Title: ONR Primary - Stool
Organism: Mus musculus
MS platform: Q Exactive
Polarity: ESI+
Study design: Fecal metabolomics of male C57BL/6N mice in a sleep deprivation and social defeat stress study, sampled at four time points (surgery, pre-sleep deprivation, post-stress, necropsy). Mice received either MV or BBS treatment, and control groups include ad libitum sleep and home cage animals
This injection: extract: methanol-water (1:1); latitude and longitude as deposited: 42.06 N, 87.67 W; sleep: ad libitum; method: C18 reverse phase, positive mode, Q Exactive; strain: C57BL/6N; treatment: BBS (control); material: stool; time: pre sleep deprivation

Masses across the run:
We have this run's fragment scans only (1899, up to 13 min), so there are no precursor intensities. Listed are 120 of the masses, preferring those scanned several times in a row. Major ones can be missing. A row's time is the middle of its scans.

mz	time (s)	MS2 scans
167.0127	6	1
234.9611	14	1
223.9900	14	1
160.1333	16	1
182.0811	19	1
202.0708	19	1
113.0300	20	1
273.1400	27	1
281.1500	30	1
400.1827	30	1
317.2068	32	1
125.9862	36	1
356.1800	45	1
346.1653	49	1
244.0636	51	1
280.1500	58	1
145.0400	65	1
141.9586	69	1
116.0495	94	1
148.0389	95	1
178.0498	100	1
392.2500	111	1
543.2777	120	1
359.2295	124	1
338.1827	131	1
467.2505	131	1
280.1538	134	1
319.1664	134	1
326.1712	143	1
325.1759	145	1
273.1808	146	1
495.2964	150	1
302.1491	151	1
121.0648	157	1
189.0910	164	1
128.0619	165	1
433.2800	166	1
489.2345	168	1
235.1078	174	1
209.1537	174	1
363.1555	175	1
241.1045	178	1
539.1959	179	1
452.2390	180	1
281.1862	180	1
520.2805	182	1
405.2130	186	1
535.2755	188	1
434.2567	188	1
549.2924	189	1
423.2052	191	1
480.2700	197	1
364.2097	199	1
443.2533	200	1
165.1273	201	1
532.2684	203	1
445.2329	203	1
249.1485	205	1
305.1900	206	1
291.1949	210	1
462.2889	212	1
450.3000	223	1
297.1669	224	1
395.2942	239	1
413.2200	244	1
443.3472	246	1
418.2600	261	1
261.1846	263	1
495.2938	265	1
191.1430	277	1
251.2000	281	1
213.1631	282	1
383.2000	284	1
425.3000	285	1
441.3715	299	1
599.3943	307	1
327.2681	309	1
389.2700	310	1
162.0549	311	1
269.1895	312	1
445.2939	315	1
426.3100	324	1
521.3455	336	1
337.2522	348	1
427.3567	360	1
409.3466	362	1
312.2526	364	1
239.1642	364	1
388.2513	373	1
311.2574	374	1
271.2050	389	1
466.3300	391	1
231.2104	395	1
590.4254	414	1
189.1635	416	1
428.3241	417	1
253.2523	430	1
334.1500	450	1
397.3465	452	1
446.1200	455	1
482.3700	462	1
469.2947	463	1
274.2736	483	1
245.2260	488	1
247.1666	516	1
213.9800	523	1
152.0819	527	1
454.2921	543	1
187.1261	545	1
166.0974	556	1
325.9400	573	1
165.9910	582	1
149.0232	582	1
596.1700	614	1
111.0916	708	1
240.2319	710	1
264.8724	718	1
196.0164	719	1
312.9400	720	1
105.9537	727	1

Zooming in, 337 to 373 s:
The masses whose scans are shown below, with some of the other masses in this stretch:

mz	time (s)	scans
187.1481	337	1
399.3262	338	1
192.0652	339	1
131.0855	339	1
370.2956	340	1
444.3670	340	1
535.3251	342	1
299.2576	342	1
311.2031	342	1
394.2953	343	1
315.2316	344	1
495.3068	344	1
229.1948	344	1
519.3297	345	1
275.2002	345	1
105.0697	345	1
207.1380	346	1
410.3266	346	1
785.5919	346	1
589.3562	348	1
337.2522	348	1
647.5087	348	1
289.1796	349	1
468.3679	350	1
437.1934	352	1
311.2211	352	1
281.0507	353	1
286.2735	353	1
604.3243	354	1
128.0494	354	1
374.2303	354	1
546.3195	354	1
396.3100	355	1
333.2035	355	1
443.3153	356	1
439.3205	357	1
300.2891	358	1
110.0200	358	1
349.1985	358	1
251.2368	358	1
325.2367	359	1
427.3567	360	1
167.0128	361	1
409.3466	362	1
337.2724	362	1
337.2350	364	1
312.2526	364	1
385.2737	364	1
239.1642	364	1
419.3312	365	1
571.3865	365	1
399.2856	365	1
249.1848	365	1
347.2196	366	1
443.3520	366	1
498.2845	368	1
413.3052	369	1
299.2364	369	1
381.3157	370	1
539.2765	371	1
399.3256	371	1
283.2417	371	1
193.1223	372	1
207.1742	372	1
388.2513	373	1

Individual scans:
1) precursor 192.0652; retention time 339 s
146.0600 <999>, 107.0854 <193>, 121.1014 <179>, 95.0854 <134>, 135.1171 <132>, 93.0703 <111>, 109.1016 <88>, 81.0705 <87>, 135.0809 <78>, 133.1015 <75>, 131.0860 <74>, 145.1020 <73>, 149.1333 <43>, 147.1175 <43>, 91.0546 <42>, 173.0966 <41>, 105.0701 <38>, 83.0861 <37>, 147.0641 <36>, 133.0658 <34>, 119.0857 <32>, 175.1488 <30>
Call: Composition C10H10NO3+; not identified further. Estimated probability 0.99.
Annotated peaks:
- 91.0546 C7H7+
- 93.0703 C7H9+
- 146.0600 C9H8NO+

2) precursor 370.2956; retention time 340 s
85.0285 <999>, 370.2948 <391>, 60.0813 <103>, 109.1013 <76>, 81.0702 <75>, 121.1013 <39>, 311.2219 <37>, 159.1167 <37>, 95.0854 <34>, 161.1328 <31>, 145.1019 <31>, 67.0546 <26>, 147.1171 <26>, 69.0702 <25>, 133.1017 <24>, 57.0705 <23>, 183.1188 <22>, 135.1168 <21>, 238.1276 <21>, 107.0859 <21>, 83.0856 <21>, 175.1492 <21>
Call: [M+H]+ of CAR 14:1, C21H39NO4 (rule-based lipid annotation).
Annotated peaks:
- 60.0813 C3H10N+
- 81.0702 C6H9+
- 85.0285 C4H5O2+
- 109.1013 C8H13+
- 370.2948 C21H40NO4+ precursor

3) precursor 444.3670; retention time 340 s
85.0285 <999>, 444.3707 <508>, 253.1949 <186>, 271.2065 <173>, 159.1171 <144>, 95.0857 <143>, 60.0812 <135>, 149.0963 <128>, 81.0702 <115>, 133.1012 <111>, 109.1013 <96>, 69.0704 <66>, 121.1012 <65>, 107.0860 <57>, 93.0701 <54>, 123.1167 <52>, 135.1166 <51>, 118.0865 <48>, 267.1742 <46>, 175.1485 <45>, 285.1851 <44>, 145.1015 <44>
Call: Level 3: CAR 18:0;O | C25H49NO5 | [M+H]+.
Annotated peaks:
- 60.0812 C3H10N+
- 69.0704 C5H9+
- 81.0702 C6H9+
- 85.0285 C4H5O2+
- 93.0701 C7H9+
- 95.0857 C7H11+
- 107.0860 C8H11+
- 109.1013 C8H13+
- 118.0865 C5H12NO2+
- 121.1012 C9H13+
- 123.1167 C9H15+
- 133.1012 C10H13+
- 135.1166 C10H15+
- 145.1015 C11H13+
- 149.0963 C10H13O+
- 159.1171 C12H15+
- 175.1485 C13H19+
- 444.3707 C25H50NO5+ precursor

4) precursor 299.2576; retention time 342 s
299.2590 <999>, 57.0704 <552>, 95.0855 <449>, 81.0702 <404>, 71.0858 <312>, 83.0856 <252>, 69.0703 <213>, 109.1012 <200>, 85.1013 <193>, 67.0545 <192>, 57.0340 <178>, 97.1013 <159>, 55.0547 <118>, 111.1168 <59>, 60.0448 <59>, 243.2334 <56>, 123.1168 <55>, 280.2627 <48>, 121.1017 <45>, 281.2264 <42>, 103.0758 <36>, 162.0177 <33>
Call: Composition C18H35O3+; not identified further. Estimated probability 1.00. Class: Glycerolipids.
Annotated peaks:
- 55.0547 C4H7+
- 57.0340 C3H5O+
- 57.0704 C4H9+
- 67.0545 C5H7+
- 69.0703 C5H9+
- 71.0858 C5H11+
- 81.0702 C6H9+
- 83.0856 C6H11+
- 85.1013 C6H13+
- 95.0855 C7H11+
- 97.1013 C7H13+
- 103.0758 C5H11O2+
- 109.1012 C8H13+
- 111.1168 C8H15+
- 121.1017 C9H13+
- 123.1168 C9H15+
- 299.2590 C18H35O3+ precursor

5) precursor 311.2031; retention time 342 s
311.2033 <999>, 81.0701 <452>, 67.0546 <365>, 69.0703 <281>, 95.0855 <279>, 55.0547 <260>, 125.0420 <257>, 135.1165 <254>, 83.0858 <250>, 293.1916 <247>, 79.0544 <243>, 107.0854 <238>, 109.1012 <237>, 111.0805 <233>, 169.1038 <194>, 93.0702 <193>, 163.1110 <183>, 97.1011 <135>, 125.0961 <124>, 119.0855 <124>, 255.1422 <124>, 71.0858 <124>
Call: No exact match. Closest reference: FA 18:3;O2 ([M+H-H2O]+ 293.2111), shifted by +17.9906 (+F -H). (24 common, 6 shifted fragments) That gives C18H28FO3+. Treat the relationship as a lead only.
Annotated peaks:
- 55.0547 C4H7+
- 67.0546 C5H7+
- 69.0703 C5H9+
- 81.0701 C6H9+
- 83.0858 C6H11+
- 95.0855 C7H11+
- 97.1011 C7H13+
- 107.0854 C8H11+
- 109.1012 C8H13+
- 111.0805 C7H11O+
- 119.0855 C9H11+
- 125.0961 C8H13O+
- 135.1165 C10H15+
- 163.1110 C11H15O+
- 293.1916 C18H26FO2+
- 311.2033 C18H28FO3+ precursor

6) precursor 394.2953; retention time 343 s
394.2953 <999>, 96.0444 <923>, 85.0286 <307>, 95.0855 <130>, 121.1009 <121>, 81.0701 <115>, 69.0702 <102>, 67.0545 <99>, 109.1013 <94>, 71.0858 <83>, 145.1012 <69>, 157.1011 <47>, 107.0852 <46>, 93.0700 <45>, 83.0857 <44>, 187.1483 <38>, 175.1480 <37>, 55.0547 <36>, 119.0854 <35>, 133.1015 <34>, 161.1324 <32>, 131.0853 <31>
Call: Ion formula probably C23H40NO4+. Estimated probability 0.79.
Annotated peaks:
- 67.0545 C5H7+
- 69.0702 C5H9+
- 71.0858 C5H11+
- 81.0701 C6H9+
- 83.0857 C6H11+
- 85.0286 C4H5O2+
- 93.0700 C7H9+
- 95.0855 C7H11+
- 96.0444 C5H6NO+
- 107.0852 C8H11+
- 109.1013 C8H13+
- 121.1009 C9H13+
- 145.1012 C11H13+
- 157.1011 C12H13+
- 175.1480 C13H19+
- 187.1483 C14H19+
- 394.2953 C23H40NO4+ precursor

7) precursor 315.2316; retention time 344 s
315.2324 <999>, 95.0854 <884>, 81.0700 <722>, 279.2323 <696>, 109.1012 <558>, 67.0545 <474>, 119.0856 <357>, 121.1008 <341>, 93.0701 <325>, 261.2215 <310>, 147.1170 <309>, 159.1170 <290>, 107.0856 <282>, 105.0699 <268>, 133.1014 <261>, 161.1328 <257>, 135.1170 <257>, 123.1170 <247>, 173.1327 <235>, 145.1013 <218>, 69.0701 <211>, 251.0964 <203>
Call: Composition C21H31O2+; not identified further. Estimated probability 0.97.
Annotated peaks:
- 67.0545 C5H7+
- 69.0701 C5H9+
- 81.0700 C6H9+
- 93.0701 C7H9+
- 95.0854 C7H11+
- 105.0699 C8H9+
- 107.0856 C8H11+
- 109.1012 C8H13+
- 119.0856 C9H11+
- 121.1008 C9H13+
- 123.1170 C9H15+
- 133.1014 C10H13+
- 135.1170 C10H15+
- 145.1013 C11H13+
- 147.1170 C11H15+
- 159.1170 C12H15+
- 161.1328 C12H17+
- 173.1327 C13H17+
- 261.2215 C18H29O+
- 315.2324 C21H31O2+ precursor

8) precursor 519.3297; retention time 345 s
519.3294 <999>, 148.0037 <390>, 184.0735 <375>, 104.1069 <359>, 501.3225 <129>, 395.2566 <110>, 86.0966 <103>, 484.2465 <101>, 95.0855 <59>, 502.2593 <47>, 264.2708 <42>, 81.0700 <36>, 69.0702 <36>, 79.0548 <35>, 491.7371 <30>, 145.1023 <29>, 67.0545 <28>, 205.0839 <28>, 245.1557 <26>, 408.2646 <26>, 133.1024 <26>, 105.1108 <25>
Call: Fragments with one fitting formula: 104.1069 C5H14NO+, 95.0855 C7H11+, 86.0966 C5H12N+, 81.0700 C6H9+, 79.0548 C6H7+, 69.0702 C5H9+, 67.0545 C5H7+. Commonly read as 104.1069 (choline), though other structures fit.

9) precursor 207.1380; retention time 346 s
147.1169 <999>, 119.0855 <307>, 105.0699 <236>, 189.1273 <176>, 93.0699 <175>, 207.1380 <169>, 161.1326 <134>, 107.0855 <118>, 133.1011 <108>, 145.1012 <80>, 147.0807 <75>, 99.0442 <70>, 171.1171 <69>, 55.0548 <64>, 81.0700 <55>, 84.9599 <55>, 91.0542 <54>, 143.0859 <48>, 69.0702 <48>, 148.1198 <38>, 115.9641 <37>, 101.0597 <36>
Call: Composition C13H19O2+; not identified further. Estimated probability 1.00.
Annotated peaks:
- 55.0548 C4H7+
- 69.0702 C5H9+
- 81.0700 C6H9+
- 91.0542 C7H7+
- 93.0699 C7H9+
- 99.0442 C5H7O2+
- 105.0699 C8H9+
- 107.0855 C8H11+
- 119.0855 C9H11+
- 133.1011 C10H13+
- 143.0859 C11H11+
- 145.1012 C11H13+
- 147.0807 C10H11O+
- 147.1169 C11H15+
- 161.1326 C12H17+
- 171.1171 C13H15+
- 189.1273 C13H17O+
- 207.1380 C13H19O2+ precursor

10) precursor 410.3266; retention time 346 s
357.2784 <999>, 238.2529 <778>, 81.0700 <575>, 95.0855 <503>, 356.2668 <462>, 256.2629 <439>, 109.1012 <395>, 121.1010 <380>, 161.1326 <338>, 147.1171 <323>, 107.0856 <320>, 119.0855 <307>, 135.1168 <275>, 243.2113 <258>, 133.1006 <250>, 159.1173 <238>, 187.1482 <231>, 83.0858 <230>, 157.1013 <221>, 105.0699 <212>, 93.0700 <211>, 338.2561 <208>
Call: Composition C24H44NO4+; not identified further. Estimated probability 1.00. Class: Steroids and steroid derivatives.
Annotated peaks:
- 81.0700 C6H9+
- 83.0858 C6H11+
- 93.0700 C7H9+
- 95.0855 C7H11+
- 105.0699 C8H9+
- 107.0856 C8H11+
- 109.1012 C8H13+
- 119.0855 C9H11+
- 121.1010 C9H13+
- 133.1006 C10H13+
- 135.1168 C10H15+
- 147.1171 C11H15+
- 157.1013 C12H13+
- 159.1173 C12H15+
- 161.1326 C12H17+
- 187.1482 C14H19+
- 238.2529 C16H32N+
- 256.2629 C16H34NO+
- 357.2784 C24H37O2+

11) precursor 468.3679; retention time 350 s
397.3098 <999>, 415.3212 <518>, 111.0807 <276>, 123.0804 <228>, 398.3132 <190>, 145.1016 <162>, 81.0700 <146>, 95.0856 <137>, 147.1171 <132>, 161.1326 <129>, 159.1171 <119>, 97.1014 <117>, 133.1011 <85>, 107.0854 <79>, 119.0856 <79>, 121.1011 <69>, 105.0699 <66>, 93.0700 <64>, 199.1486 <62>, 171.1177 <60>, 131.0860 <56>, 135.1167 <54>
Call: C27H46O5, [M+NH4]+: trihydroxycholestanoic acid or an isomer (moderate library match). CC(CCCC(C)C1CCC2C3C(O)CC4CC(O)CCC4(C)C3CC(O)C12C)C(=O)O. Compound class: Lipids and lipid-like molecules > Steroids and steroid derivatives.
Annotated peaks:
- 81.0700 C6H9+
- 93.0700 C7H9+
- 95.0856 C7H11+
- 97.1014 C7H13+
- 105.0699 C8H9+
- 107.0854 C8H11+
- 119.0856 C9H11+
- 121.1011 C9H13+
- 131.0860 C10H11+
- 133.1011 C10H13+
- 135.1167 C10H15+
- 145.1016 C11H13+
- 147.1171 C11H15+
- 159.1171 C12H15+
- 161.1326 C12H17+
- 171.1177 C13H15+
- 199.1486 C15H19+
- 397.3098 C27H41O2+
- 415.3212 C27H43O3+

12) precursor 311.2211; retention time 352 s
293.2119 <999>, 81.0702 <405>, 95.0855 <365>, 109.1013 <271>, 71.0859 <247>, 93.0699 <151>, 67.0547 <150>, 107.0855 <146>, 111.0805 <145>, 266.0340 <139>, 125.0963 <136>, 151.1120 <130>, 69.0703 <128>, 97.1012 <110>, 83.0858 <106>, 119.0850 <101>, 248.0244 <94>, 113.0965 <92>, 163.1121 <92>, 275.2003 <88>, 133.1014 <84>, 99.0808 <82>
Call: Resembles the [M+H-H2O]+ spectrum of FA 18:1;O2 (m/z 297.2424); the precursor differs by +O -H2. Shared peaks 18, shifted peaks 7. Ion formula C18H31O4+. The scaffold is a hypothesis.
Annotated peaks:
- 67.0547 C5H7+
- 69.0703 C5H9+
- 71.0859 C5H11+
- 81.0702 C6H9+
- 83.0858 C6H11+
- 93.0699 C7H9+
- 95.0855 C7H11+
- 97.1012 C7H13+
- 99.0808 C6H11O+
- 107.0855 C8H11+
- 109.1013 C8H13+
- 111.0805 C7H11O+
- 113.0965 C7H13O+
- 119.0850 C9H11+
- 133.1014 C10H13+
- 151.1120 C10H15O+
- 163.1121 C11H15O+
- 275.2003 C18H27O2+
- 293.2119 C18H29O3+

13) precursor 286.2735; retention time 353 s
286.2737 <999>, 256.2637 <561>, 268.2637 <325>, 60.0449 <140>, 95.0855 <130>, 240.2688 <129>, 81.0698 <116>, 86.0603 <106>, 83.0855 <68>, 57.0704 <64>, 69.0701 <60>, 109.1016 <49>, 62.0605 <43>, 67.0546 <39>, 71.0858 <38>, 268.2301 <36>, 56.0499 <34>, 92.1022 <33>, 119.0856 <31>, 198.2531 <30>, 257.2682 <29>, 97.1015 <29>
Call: Likely formula C17H35NO2 ([M+H]+, ion C17H36NO2+). Estimated probability 0.71.
Candidates for C17H35NO2 [M+H]+, with the chance of each:
- 3-dehydro-15-methylhexadecasphinganine, CC(C)CCCCCCCCCCCC(=O)C(N)CO 14%
- 2-amino-1-hydroxyheptadecan-3-one, CCCCCCCCCCCCCCC(=O)C(N)CO 4%
- none of these 82%
Annotated peaks:
- 56.0499 C3H6N+
- 57.0704 C4H9+
- 60.0449 C2H6NO+
- 62.0605 C2H8NO+
- 67.0546 C5H7+
- 69.0701 C5H9+
- 71.0858 C5H11+
- 81.0698 C6H9+
- 83.0855 C6H11+
- 86.0603 C4H8NO+
- 95.0855 C7H11+
- 97.1015 C7H13+
- 109.1016 C8H13+
- 119.0856 C9H11+
- 240.2688 C16H34N+
- 256.2637 C16H34NO+
- 268.2637 C17H34NO+
- 286.2737 C17H36NO2+ precursor

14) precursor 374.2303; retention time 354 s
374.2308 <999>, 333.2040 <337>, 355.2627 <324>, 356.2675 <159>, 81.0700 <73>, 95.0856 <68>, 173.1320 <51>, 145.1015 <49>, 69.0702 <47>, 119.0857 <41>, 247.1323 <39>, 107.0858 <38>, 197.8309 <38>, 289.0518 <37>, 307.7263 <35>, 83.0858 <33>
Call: Fragments with one fitting formula: 173.1320 C13H17+, 145.1015 C11H13+, 119.0857 C9H11+, 107.0858 C8H11+, 95.0856 C7H11+, 83.0858 C6H11+, 81.0700 C6H9+, 69.0702 C5H9+.

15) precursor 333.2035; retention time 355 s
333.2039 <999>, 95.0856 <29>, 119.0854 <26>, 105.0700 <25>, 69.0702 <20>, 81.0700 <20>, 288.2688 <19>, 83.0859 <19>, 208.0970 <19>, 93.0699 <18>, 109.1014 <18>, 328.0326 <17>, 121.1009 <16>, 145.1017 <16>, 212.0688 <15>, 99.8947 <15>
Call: Composition C18H30NaO4+; not identified further. Another ion of the same compound would help confirm this. Estimated probability 0.98.
Annotated peaks:
- 69.0702 C5H9+
- 81.0700 C6H9+
- 83.0859 C6H11+
- 93.0699 C7H9+
- 95.0856 C7H11+
- 105.0700 C8H9+
- 109.1014 C8H13+
- 119.0854 C9H11+
- 121.1009 C9H13+
- 145.1017 C11H13+
- 333.2039 C18H30NaO4+ precursor

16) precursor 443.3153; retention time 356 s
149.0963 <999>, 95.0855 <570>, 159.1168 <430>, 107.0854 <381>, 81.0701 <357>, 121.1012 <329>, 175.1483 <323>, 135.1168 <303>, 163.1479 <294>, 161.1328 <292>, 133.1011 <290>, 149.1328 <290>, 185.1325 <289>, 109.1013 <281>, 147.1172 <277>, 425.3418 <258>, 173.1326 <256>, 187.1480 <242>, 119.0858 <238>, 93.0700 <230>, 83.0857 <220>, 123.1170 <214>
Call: Composition C28H43O4+; not identified further. Estimated probability 1.00.
Annotated peaks:
- 81.0701 C6H9+
- 83.0857 C6H11+
- 93.0700 C7H9+
- 95.0855 C7H11+
- 107.0854 C8H11+
- 109.1013 C8H13+
- 119.0858 C9H11+
- 121.1012 C9H13+
- 123.1170 C9H15+
- 133.1011 C10H13+
- 135.1168 C10H15+
- 147.1172 C11H15+
- 149.0963 C10H13O+
- 149.1328 C11H17+
- 159.1168 C12H15+
- 161.1328 C12H17+
- 163.1479 C12H19+
- 173.1326 C13H17+
- 175.1483 C13H19+
- 185.1325 C14H17+
- 187.1480 C14H19+

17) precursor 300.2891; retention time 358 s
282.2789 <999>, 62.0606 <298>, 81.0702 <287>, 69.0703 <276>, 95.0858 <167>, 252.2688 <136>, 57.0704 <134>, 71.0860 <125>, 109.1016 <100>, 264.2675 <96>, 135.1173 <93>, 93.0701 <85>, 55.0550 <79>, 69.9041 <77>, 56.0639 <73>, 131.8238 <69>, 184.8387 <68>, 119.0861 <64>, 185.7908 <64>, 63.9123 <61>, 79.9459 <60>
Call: Likely formula C18H37NO2 ([M+H]+, ion C18H38NO2+). Estimated probability 0.94.
Annotated peaks:
- 55.0550 C4H7+
- 57.0704 C4H9+
- 62.0606 C2H8NO+
- 69.0703 C5H9+
- 71.0860 C5H11+
- 81.0702 C6H9+
- 93.0701 C7H9+
- 95.0858 C7H11+
- 109.1016 C8H13+
- 119.0861 C9H11+
- 135.1173 C10H15+
- 252.2688 C17H34N+
- 264.2675 C18H34N+
- 282.2789 C18H36NO+

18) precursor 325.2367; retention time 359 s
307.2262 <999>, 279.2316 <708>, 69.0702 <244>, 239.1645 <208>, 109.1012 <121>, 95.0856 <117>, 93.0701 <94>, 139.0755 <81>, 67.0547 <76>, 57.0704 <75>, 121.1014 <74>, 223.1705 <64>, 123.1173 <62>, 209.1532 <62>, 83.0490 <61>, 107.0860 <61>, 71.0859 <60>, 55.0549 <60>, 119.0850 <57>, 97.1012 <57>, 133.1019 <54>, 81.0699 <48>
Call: Likely formula C19H32O4 ([M+H]+, ion C19H33O4+). Estimated probability 0.98.
Annotated peaks:
- 55.0549 C4H7+
- 57.0704 C4H9+
- 67.0547 C5H7+
- 69.0702 C5H9+
- 71.0859 C5H11+
- 81.0699 C6H9+
- 83.0490 C5H7O+
- 93.0701 C7H9+
- 95.0856 C7H11+
- 97.1012 C7H13+
- 107.0860 C8H11+
- 109.1012 C8H13+
- 119.0850 C9H11+
- 121.1014 C9H13+
- 123.1173 C9H15+
- 133.1019 C10H13+
- 139.0755 C8H11O2+
- 209.1532 C13H21O2+
- 239.1645 C14H23O3+
- 279.2316 C18H31O2+
- 307.2262 C19H31O3+

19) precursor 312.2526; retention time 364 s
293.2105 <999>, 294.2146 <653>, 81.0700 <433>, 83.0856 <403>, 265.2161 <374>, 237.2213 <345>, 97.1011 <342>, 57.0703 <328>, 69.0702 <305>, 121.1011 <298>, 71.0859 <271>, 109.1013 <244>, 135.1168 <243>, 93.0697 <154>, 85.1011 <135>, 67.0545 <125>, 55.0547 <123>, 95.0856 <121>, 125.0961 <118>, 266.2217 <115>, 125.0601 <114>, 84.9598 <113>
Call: Likely formula C18H30O3 ([M+NH4]+, ion C18H34NO3+). Estimated probability 0.70.
Annotated peaks:
- 55.0547 C4H7+
- 57.0703 C4H9+
- 67.0545 C5H7+
- 69.0702 C5H9+
- 71.0859 C5H11+
- 81.0700 C6H9+
- 83.0856 C6H11+
- 85.1011 C6H13+
- 93.0697 C7H9+
- 95.0856 C7H11+
- 97.1011 C7H13+
- 109.1013 C8H13+
- 121.1011 C9H13+
- 125.0601 C7H9O2+
- 125.0961 C8H13O+
- 135.1168 C10H15+
- 237.2213 C16H29O+
- 265.2161 C17H29O2+

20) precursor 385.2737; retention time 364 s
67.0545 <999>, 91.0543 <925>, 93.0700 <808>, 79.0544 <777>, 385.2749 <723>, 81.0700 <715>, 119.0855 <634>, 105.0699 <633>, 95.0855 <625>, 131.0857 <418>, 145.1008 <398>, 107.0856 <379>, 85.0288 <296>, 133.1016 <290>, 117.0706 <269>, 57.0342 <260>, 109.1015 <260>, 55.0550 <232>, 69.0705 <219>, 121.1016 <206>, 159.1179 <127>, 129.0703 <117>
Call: Composition C25H37O3+; not identified further. Estimated probability 0.99.
Annotated peaks:
- 55.0550 C4H7+
- 57.0342 C3H5O+
- 67.0545 C5H7+
- 69.0705 C5H9+
- 79.0544 C6H7+
- 81.0700 C6H9+
- 85.0288 C4H5O2+
- 91.0543 C7H7+
- 93.0700 C7H9+
- 95.0855 C7H11+
- 105.0699 C8H9+
- 107.0856 C8H11+
- 109.1015 C8H13+
- 117.0706 C9H9+
- 119.0855 C9H11+
- 121.1016 C9H13+
- 129.0703 C10H9+
- 131.0857 C10H11+
- 133.1016 C10H13+
- 145.1008 C11H13+
- 385.2749 C25H37O3+ precursor

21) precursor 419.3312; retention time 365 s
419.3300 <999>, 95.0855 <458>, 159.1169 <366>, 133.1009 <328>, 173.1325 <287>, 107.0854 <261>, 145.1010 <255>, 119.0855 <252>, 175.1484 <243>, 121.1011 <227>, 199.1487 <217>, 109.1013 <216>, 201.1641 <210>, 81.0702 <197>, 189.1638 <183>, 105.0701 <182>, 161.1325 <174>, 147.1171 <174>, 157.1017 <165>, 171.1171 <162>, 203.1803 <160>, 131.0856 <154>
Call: Ion formula probably C30H43O+. Estimated probability 0.76.
Annotated peaks:
- 81.0702 C6H9+
- 95.0855 C7H11+
- 105.0701 C8H9+
- 107.0854 C8H11+
- 109.1013 C8H13+
- 119.0855 C9H11+
- 121.1011 C9H13+
- 131.0856 C10H11+
- 133.1009 C10H13+
- 145.1010 C11H13+
- 147.1171 C11H15+
- 157.1017 C12H13+
- 159.1169 C12H15+
- 161.1325 C12H17+
- 171.1171 C13H15+
- 173.1325 C13H17+
- 175.1484 C13H19+
- 189.1638 C14H21+
- 199.1487 C15H19+
- 201.1641 C15H21+
- 203.1803 C15H23+
- 419.3300 C30H43O+ precursor

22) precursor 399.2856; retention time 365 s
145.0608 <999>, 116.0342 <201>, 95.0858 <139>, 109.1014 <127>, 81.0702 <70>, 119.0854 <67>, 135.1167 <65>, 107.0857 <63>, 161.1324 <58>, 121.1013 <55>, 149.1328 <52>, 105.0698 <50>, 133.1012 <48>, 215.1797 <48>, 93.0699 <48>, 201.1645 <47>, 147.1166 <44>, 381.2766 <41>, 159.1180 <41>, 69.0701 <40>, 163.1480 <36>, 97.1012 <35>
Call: Composition C21H39N2O5+; not identified further. Estimated probability 0.92. Class: Carboxylic acids and derivatives.
Annotated peaks:
- 69.0701 C5H9+
- 81.0702 C6H9+
- 93.0699 C7H9+
- 95.0858 C7H11+
- 105.0698 C8H9+
- 107.0857 C8H11+
- 109.1014 C8H13+
- 116.0342 C4H6NO3+
- 119.0854 C9H11+
- 121.1013 C9H13+
- 133.1012 C10H13+
- 135.1167 C10H15+
- 145.0608 C5H9N2O3+
- 147.1166 C11H15+
- 149.1328 C11H17+
- 161.1324 C12H17+
- 201.1645 C15H21+
- 215.1797 C16H23+

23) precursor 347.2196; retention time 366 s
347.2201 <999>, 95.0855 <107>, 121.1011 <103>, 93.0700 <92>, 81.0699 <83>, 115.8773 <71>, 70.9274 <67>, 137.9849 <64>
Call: Ion formula probably C19H32NaO4+. Another ion of the same compound would help confirm this. Estimated probability 0.77.
Annotated peaks:
- 81.0699 C6H9+
- 93.0700 C7H9+
- 95.0855 C7H11+
- 121.1011 C9H13+
- 347.2201 C19H32NaO4+ precursor

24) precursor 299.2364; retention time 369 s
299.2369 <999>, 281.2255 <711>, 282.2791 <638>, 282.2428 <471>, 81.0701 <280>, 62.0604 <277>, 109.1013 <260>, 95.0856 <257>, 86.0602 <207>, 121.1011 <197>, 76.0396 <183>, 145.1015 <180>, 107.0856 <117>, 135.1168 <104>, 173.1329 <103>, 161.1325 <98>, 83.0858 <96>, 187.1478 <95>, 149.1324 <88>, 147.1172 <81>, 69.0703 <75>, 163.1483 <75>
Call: Composition C21H31O+; not identified further. Estimated probability 0.98.
Annotated peaks:
- 69.0703 C5H9+
- 81.0701 C6H9+
- 83.0858 C6H11+
- 95.0856 C7H11+
- 107.0856 C8H11+
- 109.1013 C8H13+
- 121.1011 C9H13+
- 135.1168 C10H15+
- 145.1015 C11H13+
- 147.1172 C11H15+
- 149.1324 C11H17+
- 161.1325 C12H17+
- 163.1483 C12H19+
- 173.1329 C13H17+
- 187.1478 C14H19+
- 281.2255 C21H29+
- 299.2369 C21H31O+ precursor

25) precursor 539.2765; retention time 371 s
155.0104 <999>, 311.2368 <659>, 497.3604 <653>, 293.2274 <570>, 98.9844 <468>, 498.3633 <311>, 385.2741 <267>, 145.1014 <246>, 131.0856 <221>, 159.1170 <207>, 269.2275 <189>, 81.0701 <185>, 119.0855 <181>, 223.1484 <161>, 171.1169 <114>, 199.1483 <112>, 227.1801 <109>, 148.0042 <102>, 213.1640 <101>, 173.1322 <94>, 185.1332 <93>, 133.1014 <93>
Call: A weak lead: LPG 22:6, C28H45O9P, [M+H-H2O]+. Estimated probability 0.58.
Annotated peaks:
- 81.0701 C6H9+
- 98.9844 H4O4P+
- 119.0855 C9H11+
- 131.0856 C10H11+
- 133.1014 C10H13+
- 145.1014 C11H13+
- 155.0104 C3H8O5P+
- 159.1170 C12H15+
- 171.1169 C13H15+
- 173.1322 C13H17+
- 185.1332 C14H17+
- 199.1483 C15H19+
- 213.1640 C16H21+
- 223.1484 C17H19+
- 227.1801 C17H23+
- 269.2275 C20H29+
- 293.2274 C22H29+
- 311.2368 C22H31O+
- 385.2741 C25H37O3+

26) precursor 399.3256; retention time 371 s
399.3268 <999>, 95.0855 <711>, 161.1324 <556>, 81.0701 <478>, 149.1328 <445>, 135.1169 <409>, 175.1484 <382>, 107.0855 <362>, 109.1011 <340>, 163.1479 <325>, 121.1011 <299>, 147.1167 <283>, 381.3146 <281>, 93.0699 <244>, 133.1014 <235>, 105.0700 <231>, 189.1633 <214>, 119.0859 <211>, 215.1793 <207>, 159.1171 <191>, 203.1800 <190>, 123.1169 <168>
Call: Level 3: related to the [M+H-H2O]+ ion of 24(S)-hydroxycholesterol, CC(C)C(O)CCC(C)C1CCC2C3CC=C4CC(O)CCC4(C)C3CCC12C, with +O -H2 (+13.9793 Da). (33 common, 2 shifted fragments) Ion formula C27H43O2+. Likely change: CH2 oxidized to a carbonyl. Treat the relationship as a lead only.
Annotated peaks:
- 81.0701 C6H9+
- 93.0699 C7H9+
- 95.0855 C7H11+
- 105.0700 C8H9+
- 107.0855 C8H11+
- 109.1011 C8H13+
- 119.0859 C9H11+
- 121.1011 C9H13+
- 123.1169 C9H15+
- 133.1014 C10H13+
- 135.1169 C10H15+
- 147.1167 C11H15+
- 149.1328 C11H17+
- 159.1171 C12H15+
- 161.1324 C12H17+
- 163.1479 C12H19+
- 175.1484 C13H19+
- 189.1633 C14H21+
- 203.1800 C15H23+
- 215.1793 C16H23+
- 381.3146 C27H41O+
- 399.3268 C27H43O2+ precursor

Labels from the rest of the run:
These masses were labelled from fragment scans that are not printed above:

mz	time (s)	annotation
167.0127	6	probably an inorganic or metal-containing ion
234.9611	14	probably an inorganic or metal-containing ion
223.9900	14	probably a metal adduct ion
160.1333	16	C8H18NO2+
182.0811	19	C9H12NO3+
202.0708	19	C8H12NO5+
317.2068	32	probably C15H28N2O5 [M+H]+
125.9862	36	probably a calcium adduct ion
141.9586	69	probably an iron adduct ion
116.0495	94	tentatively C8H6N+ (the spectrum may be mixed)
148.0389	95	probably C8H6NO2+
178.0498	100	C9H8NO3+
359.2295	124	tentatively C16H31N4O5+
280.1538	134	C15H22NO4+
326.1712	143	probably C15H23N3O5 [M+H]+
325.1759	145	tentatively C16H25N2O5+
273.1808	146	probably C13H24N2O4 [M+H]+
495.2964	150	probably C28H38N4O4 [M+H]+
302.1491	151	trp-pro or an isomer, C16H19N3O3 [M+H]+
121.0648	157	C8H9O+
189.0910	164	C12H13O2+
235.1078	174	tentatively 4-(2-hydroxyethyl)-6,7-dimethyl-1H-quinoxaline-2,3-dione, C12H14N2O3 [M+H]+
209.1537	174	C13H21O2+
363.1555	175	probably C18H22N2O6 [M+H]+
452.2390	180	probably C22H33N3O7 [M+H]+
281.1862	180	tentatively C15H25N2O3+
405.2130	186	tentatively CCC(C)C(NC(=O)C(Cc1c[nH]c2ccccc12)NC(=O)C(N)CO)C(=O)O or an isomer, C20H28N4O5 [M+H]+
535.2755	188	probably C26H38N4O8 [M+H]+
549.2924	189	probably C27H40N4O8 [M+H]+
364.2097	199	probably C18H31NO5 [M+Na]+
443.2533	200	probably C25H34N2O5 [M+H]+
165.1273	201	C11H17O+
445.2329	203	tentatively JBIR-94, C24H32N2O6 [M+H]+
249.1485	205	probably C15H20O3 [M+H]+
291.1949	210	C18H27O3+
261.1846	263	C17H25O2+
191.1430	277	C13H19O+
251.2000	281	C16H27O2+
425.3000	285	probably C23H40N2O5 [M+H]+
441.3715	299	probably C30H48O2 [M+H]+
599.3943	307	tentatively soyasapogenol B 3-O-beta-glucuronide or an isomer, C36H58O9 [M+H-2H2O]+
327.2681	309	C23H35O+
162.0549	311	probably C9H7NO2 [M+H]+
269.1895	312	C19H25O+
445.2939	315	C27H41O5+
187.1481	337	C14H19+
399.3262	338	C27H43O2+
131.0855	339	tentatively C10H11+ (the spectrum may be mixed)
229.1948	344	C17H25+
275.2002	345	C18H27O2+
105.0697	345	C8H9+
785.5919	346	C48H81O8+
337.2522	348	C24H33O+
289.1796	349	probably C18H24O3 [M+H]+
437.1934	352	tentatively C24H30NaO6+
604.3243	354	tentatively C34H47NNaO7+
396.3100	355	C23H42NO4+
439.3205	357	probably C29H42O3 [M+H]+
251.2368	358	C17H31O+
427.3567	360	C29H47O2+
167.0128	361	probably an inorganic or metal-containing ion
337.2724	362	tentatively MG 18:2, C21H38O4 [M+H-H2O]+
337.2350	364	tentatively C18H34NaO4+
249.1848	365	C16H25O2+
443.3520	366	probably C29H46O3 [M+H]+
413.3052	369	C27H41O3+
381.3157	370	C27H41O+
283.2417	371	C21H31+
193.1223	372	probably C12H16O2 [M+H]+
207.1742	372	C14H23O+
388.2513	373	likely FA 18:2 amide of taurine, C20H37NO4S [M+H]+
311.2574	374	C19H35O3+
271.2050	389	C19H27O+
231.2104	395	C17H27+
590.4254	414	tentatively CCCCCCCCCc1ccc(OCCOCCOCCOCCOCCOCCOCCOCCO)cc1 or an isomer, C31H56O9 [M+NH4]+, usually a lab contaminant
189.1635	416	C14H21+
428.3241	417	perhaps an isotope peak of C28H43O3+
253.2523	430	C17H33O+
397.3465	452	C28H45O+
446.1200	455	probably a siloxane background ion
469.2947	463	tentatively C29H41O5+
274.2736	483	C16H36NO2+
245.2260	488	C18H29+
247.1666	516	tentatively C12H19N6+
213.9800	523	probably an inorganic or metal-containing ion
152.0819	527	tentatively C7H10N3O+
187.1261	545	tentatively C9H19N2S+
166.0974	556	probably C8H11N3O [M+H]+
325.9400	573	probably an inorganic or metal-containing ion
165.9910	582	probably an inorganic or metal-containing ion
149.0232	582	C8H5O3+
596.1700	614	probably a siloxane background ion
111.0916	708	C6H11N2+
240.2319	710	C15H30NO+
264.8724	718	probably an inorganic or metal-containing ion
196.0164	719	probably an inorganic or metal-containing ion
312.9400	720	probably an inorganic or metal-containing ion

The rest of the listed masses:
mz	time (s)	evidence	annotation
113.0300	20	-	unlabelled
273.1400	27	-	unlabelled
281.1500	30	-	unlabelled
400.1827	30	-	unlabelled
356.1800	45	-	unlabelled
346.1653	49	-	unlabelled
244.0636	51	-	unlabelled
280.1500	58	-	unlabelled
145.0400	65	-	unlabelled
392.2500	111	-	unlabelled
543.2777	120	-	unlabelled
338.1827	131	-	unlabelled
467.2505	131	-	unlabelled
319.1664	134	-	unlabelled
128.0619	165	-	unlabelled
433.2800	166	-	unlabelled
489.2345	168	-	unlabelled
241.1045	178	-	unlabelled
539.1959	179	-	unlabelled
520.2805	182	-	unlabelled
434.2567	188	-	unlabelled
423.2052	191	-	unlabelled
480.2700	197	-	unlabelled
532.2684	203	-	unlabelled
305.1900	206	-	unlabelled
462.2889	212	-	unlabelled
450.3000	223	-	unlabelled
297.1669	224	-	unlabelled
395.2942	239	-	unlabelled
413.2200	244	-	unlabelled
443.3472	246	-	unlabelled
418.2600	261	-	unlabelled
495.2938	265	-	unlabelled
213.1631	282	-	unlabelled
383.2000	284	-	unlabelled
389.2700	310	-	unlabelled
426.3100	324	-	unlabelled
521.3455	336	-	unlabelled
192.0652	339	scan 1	C10H10NO3+
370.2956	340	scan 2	CAR 14:1, C21H39NO4 [M+H]+
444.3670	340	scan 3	CAR 18:0;O, C25H49NO5 [M+H]+
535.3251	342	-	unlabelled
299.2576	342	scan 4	C18H35O3+
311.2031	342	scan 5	C18H28FO3+
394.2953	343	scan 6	tentatively C23H40NO4+
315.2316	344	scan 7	C21H31O2+
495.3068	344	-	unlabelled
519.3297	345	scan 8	unlabelled
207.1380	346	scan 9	C13H19O2+
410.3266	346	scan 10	C24H44NO4+
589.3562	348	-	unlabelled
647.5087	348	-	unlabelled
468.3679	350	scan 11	tentatively trihydroxycholestanoic acid or an isomer, C27H46O5 [M+NH4]+
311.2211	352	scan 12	C18H31O4+
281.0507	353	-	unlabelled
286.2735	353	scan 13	probably C17H35NO2 [M+H]+
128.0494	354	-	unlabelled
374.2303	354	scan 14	unlabelled
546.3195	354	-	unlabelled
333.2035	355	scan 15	probably C18H30NaO4+
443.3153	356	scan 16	C28H43O4+
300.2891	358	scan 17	probably C18H37NO2 [M+H]+
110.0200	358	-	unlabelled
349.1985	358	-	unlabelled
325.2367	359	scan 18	probably C19H32O4 [M+H]+
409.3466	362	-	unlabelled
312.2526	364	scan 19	probably C18H30O3 [M+NH4]+
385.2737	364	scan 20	C25H37O3+
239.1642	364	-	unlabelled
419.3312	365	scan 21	tentatively C30H43O+
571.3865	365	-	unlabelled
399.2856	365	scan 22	C21H39N2O5+
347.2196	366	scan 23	tentatively C19H32NaO4+
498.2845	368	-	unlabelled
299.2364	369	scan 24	C21H31O+
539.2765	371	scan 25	tentatively LPG 22:6, C28H45O9P [M+H-H2O]+
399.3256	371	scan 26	C27H43O2+
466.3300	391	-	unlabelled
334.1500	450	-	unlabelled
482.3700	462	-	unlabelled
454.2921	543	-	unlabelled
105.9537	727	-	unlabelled